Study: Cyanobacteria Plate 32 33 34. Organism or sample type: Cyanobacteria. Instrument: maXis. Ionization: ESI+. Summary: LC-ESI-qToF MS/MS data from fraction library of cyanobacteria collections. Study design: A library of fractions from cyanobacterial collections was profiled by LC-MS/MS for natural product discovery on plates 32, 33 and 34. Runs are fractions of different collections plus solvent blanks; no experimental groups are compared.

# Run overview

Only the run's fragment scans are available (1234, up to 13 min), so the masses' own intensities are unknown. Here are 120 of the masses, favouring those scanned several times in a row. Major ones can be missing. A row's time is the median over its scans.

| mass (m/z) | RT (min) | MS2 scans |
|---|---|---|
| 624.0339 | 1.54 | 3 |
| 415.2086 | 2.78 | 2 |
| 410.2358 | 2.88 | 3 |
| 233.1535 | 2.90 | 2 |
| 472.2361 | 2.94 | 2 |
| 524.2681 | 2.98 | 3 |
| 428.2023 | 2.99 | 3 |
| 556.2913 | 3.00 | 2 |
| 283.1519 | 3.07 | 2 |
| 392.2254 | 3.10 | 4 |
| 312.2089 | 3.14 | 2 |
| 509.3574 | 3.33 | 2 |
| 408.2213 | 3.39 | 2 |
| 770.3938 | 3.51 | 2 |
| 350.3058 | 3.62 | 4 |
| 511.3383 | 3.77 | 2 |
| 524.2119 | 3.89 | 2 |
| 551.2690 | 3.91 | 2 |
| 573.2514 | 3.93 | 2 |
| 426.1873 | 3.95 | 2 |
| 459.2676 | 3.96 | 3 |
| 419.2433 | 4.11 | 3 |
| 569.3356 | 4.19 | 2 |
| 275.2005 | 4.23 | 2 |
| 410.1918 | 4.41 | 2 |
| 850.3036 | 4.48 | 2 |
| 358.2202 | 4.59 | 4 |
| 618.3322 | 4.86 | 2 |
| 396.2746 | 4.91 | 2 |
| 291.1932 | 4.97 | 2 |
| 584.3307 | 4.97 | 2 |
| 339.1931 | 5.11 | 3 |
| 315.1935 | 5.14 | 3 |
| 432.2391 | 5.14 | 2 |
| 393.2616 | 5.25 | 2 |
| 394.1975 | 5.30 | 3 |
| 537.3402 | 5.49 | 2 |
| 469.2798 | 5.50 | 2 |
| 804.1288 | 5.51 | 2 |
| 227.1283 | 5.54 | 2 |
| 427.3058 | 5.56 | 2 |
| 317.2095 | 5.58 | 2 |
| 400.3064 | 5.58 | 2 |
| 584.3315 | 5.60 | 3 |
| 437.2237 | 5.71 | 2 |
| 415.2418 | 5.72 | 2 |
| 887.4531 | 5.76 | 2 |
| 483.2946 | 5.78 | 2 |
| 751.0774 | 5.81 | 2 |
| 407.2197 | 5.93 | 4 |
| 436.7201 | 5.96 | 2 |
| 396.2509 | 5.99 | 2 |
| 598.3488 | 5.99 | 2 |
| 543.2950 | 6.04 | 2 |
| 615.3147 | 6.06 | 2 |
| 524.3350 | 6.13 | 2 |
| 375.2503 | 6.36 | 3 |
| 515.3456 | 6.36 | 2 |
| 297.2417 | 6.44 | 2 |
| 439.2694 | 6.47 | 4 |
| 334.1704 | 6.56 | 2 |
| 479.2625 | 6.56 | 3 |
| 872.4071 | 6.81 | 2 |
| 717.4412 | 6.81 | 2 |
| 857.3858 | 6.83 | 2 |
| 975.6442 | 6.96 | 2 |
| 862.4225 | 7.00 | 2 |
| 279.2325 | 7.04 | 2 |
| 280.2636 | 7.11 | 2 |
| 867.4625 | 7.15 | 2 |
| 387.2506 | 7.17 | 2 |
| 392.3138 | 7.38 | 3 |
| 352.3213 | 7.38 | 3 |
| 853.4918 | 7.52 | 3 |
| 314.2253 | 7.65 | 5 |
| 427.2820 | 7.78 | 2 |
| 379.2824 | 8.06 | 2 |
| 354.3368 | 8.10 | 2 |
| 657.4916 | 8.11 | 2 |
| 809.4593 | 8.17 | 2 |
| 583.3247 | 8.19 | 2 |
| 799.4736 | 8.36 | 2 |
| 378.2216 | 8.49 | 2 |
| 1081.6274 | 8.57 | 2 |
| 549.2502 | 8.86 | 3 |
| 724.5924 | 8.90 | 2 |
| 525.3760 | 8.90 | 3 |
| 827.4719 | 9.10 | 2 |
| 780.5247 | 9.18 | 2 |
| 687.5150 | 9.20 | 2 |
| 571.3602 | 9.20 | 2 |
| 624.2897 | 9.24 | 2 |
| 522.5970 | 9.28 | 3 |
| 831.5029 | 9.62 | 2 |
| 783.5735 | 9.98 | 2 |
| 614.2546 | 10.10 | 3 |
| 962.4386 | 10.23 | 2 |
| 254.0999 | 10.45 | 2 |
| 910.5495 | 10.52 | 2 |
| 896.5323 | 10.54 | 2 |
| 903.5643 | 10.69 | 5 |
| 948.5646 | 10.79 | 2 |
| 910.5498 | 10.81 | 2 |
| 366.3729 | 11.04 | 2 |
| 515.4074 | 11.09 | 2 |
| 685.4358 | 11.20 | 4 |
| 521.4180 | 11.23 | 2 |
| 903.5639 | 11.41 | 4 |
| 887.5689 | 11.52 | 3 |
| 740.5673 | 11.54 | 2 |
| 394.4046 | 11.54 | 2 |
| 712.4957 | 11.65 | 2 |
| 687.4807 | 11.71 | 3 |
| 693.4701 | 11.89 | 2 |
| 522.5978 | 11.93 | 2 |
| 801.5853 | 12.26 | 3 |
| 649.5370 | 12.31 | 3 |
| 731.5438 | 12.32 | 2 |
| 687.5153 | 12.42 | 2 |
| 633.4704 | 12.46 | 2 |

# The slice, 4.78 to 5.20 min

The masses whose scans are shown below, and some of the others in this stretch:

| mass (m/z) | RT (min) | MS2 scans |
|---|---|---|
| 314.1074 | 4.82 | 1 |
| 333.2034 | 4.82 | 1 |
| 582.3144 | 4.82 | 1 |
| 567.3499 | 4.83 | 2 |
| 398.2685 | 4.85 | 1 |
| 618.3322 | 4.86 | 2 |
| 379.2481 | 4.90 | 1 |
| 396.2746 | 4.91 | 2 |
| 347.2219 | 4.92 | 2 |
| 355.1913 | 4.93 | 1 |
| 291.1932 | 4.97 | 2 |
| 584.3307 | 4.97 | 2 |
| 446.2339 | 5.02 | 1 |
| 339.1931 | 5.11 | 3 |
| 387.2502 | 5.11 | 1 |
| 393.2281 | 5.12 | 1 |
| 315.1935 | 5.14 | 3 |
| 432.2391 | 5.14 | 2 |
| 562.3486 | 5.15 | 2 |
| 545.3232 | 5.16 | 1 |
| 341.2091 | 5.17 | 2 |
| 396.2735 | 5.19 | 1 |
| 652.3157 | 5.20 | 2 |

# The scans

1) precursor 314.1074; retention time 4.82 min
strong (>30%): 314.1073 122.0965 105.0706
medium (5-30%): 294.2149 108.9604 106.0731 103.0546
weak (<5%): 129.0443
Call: Low-mass fragments fit 122.0965 C8H12N+, 105.0706 C8H9+, 103.0546 C8H7+. No formula scored well. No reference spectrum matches.

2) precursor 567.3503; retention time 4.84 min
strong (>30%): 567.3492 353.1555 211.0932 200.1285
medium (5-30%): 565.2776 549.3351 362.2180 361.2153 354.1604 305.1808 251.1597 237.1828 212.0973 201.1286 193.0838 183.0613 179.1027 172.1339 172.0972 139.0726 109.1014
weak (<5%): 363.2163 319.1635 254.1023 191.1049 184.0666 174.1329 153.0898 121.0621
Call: Low-mass fragments fit 172.1339 C9H18NO2+, 172.0972 C8H14NO3+, 109.1014 C8H13+. No formula scored well. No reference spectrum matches.

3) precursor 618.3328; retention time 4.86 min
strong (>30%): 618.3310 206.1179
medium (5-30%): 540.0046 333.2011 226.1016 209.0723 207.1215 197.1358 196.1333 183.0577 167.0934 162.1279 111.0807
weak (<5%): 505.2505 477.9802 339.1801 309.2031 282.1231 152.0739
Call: Low-mass fragments fit 162.1279 C11H16N+, 111.0807 C7H11O+. No formula scored well. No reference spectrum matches.

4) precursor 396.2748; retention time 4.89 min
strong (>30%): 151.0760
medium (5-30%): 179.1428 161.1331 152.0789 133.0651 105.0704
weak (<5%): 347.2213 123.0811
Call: C22H38NO5+; most likely C22H34O5 as [M+NH4]+. No structure assigned. Estimated probability 0.88.
Peak formulas, by exact mass:
  105.0704: C8H9+
  123.0811: C8H11O+
  133.0651: C9H9O+
  151.0760: C9H11O2+
  161.1331: C12H17+
  179.1428: C12H19O+
  347.2213: C21H31O4+

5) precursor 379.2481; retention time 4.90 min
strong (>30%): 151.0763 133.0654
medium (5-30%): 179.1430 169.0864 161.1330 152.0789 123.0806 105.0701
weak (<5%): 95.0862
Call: Elutes with scan 4, and the two masses fit one molecule, C22H34O5, as [M+NH4]+ there and [M+H]+ here. The ion is then C22H35O5+.
Peak formulas, by exact mass:
  95.0862: C7H11+
  105.0701: C8H9+
  123.0806: C8H11O+
  133.0654: C9H9O+
  151.0763: C9H11O2+
  161.1330: C12H17+
  169.0864: C9H13O3+
  179.1430: C12H19O+

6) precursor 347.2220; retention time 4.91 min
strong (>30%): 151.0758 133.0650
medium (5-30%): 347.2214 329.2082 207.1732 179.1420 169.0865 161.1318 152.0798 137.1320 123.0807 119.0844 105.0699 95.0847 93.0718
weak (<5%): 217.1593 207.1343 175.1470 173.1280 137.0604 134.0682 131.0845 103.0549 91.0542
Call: Composition C21H31O4+; not identified further. Estimated probability 0.99.
Peak formulas, by exact mass:
  91.0542: C7H7+
  95.0847: C7H11+
  103.0549: C8H7+
  105.0699: C8H9+
  119.0844: C9H11+
  123.0807: C8H11O+
  131.0845: C10H11+
  133.0650: C9H9O+
  137.0604: C8H9O2+
  137.1320: C10H17+
  151.0758: C9H11O2+
  161.1318: C12H17+
  169.0865: C9H13O3+
  175.1470: C13H19+
  179.1420: C12H19O+
  207.1732: C14H23O+
  217.1593: C15H21O+
  347.2214: precursor

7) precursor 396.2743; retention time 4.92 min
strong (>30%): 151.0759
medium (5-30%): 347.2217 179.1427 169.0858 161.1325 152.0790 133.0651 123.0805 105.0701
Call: C22H38NO5+; most likely C22H34O5 as [M+NH4]+. No structure assigned. Estimated probability 0.88.
Peak formulas, by exact mass:
  105.0701: C8H9+
  123.0805: C8H11O+
  133.0651: C9H9O+
  151.0759: C9H11O2+
  161.1325: C12H17+
  169.0858: C9H13O3+
  179.1427: C12H19O+
  347.2217: C21H31O4+

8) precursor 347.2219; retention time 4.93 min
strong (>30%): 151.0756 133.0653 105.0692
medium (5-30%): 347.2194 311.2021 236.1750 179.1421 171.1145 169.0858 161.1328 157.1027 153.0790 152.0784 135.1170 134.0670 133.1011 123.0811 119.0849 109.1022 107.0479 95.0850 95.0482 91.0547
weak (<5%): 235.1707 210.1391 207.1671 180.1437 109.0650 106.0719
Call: Composition C21H31O4+; not identified further. Estimated probability 0.99.
Peak formulas, by exact mass:
  91.0547: C7H7+
  95.0482: C6H7O+
  95.0850: C7H11+
  105.0692: C8H9+
  109.0650: C7H9O+
  109.1022: C8H13+
  119.0849: C9H11+
  123.0811: C8H11O+
  133.0653: C9H9O+
  133.1011: C10H13+
  135.1170: C10H15+
  151.0756: C9H11O2+
  161.1328: C12H17+
  169.0858: C9H13O3+
  179.1421: C12H19O+
  235.1707: C15H23O2+
  311.2021: C21H27O2+ (2 H2O lost)
  347.2194: precursor

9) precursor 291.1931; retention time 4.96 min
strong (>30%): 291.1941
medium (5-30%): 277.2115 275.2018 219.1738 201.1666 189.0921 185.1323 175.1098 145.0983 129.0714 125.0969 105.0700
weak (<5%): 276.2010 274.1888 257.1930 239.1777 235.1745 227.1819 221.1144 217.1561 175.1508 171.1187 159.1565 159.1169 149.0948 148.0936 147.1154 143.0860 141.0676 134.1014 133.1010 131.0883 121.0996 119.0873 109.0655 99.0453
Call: Ion formula probably C16H28NaO3+. This ion alone may not settle the call.

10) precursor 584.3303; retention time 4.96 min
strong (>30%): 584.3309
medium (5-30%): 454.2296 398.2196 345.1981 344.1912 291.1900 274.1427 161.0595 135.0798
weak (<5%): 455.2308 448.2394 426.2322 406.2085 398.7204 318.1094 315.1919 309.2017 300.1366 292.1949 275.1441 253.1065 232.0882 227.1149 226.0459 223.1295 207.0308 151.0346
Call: Ion formula probably C30H47N3NaO7+. This scan alone may not settle the call. Estimated probability 0.72.
Peak formulas, by exact mass:
  135.0798: C9H11O+
  151.0346: C3H7N2O5+
  161.0595: C10H9O2+
  227.1149: C12H16N2NaO+
  253.1065: C13H17O5+
  291.1900: C13H27N2O5+
  345.1981: C14H30N2NaO6+
  406.2085: C22H29N3NaO3+
  448.2394: C21H35N3NaO6+
  454.2296: C23H33N3NaO5+
  584.3309: precursor

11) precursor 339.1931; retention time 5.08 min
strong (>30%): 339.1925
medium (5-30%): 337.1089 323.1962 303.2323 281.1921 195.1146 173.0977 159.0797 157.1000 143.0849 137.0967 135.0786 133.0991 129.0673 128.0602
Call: Ion formula probably C20H28NaO3+. Estimated probability 0.81.
Peak formulas, by exact mass:
  135.0786: C7H12NaO+
  137.0967: C9H13O+
  143.0849: C11H11+
  157.1000: C12H13+
  159.0797: C11H11O+
  339.1925: precursor

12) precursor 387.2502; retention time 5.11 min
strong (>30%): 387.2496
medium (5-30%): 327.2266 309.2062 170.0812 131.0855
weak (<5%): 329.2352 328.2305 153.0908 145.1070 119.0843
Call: Composition C22H36NaO4+; not identified further. This scan alone may not settle the call.

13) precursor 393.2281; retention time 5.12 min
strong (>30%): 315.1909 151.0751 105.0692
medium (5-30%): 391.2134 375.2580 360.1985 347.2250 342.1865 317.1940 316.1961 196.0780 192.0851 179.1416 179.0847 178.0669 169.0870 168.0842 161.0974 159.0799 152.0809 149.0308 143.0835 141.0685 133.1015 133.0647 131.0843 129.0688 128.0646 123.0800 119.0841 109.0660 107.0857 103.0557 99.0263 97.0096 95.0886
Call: C22H33O6+; most likely C22H32O6 as [M+H]+. No structure assigned. Estimated probability 0.80.
Peak formulas, by exact mass:
  105.0692: C8H9+
  107.0857: C8H11+
  123.0800: C8H11O+
  129.0688: C10H9+
  131.0843: C10H11+
  133.0647: C9H9O+
  133.1015: C10H13+
  151.0751: C9H11O2+
  159.0799: C11H11O+
  179.0847: C14H11+

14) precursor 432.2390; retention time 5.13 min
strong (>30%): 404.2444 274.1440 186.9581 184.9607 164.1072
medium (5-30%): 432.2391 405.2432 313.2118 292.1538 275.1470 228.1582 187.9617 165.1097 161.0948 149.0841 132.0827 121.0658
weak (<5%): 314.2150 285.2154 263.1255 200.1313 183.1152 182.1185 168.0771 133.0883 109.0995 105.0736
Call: Mass differences fit CO to 404.2444. Low-mass fragments fit 121.0658 C8H9O+. No formula scored well. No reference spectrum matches.

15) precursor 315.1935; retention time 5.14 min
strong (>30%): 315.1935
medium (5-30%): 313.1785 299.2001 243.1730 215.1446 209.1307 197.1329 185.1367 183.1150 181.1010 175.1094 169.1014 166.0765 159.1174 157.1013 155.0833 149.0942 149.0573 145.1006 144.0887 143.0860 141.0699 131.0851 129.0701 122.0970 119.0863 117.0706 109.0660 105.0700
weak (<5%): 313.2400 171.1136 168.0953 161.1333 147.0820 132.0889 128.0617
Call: Ion formula probably C18H28NaO3+. Estimated probability 0.81.
Peak formulas, by exact mass:
  105.0700: C8H9+
  117.0706: C9H9+
  119.0863: C9H11+
  128.0617: C10H8+•
  129.0701: C10H9+
  131.0851: C10H11+
  141.0699: C11H9+
  143.0860: C11H11+
  145.1006: C11H13+
  149.0573: C7H10NaO2+
  149.0942: C8H14NaO+
  157.1013: C12H13+
  159.1174: C12H15+
  161.1333: C12H17+
  169.1014: C13H13+
  175.1094: C10H16NaO+
  197.1329: C15H17+
  315.1935: precursor

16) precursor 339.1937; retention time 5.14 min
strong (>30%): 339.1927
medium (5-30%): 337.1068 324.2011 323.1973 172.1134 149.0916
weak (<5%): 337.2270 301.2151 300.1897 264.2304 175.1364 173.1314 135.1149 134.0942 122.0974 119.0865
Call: Ion formula probably C20H28NaO3+. This scan alone may not settle the call.

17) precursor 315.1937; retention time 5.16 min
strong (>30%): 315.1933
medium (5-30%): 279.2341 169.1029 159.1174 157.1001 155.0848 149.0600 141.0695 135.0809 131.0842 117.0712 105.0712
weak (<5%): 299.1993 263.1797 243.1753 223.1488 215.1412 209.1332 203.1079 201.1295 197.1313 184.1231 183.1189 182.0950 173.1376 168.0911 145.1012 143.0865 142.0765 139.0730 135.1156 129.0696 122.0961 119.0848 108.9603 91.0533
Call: Ion formula probably C18H28NaO3+. This scan alone may not settle the call. Estimated probability 0.79.
Peak formulas, by exact mass:
  91.0533: C7H7+
  119.0848: C9H11+
  129.0696: C10H9+
  135.0809: C9H11O+
  135.1156: C10H15+
  139.0730: C6H12NaO2+
  141.0695: C11H9+
  143.0865: C11H11+
  145.1012: C11H13+
  149.0600: C9H9O2+
  155.0848: C12H11+
  157.1001: C12H13+
  159.1174: C12H15+
  197.1313: C15H17+
  203.1079: C13H15O2+
  209.1332: C16H17+
  215.1412: C13H20NaO+
  223.1488: C17H19+
  243.1753: C17H23O+
  315.1933: precursor

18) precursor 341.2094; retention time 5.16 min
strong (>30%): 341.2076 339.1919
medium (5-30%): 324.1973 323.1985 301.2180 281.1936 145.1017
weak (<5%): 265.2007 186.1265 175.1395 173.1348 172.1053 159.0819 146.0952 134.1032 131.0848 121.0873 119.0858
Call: Ion formula probably C20H30NaO3+. This scan alone may not settle the call.

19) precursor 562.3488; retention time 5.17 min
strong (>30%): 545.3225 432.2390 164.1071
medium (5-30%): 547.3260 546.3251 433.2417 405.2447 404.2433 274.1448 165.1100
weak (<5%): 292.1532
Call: Mass differences fit NH3 to 545.3225. Formula candidates: C30H48N3O7+ 0.79; C28H49N3NaO7+ 0.11. If C30H48N3O7+: peaks explained: 545.3225 C30H45N2O7+, 432.2390 C24H34NO6+, 404.2433 C23H34NO5+, 292.1532 C16H22NO4+, 274.1448 C16H20NO3+, 164.1071 C10H14NO+. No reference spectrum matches.

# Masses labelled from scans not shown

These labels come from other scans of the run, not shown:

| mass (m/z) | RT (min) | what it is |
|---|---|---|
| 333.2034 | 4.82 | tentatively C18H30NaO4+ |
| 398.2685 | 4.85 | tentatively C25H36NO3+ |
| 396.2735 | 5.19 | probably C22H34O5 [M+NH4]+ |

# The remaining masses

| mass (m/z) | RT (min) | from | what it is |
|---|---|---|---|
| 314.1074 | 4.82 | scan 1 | unknown |
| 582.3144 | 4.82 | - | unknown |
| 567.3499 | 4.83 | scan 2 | unknown |
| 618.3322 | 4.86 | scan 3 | unknown |
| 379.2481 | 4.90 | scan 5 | probably C22H34O5 [M+H]+ |
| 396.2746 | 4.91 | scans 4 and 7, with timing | probably [M+NH4]+ of the molecule that gives 379.2481 (C22H34O5) |
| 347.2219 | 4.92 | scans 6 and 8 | C21H31O4+ |
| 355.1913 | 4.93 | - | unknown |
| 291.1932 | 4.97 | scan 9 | tentatively C16H28NaO3+ |
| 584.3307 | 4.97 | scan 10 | tentatively C30H47N3NaO7+ |
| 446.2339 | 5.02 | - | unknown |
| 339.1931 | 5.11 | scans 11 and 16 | tentatively C20H28NaO3+ |
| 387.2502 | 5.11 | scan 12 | probably C22H36NaO4+ |
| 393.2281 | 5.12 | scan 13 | probably C22H32O6 [M+H]+ |
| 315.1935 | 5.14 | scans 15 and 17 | tentatively C18H28NaO3+ |
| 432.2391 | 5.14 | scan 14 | unknown |
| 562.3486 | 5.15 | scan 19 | unknown |
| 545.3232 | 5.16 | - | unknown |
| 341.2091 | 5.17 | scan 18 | tentatively C20H30NaO3+ |
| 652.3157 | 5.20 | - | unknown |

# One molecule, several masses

- At 4.90 min, 2 masses probably come from one molecule, C22H34O5: 379.2481 [M+H]+ and 396.2746 [M+NH4]+.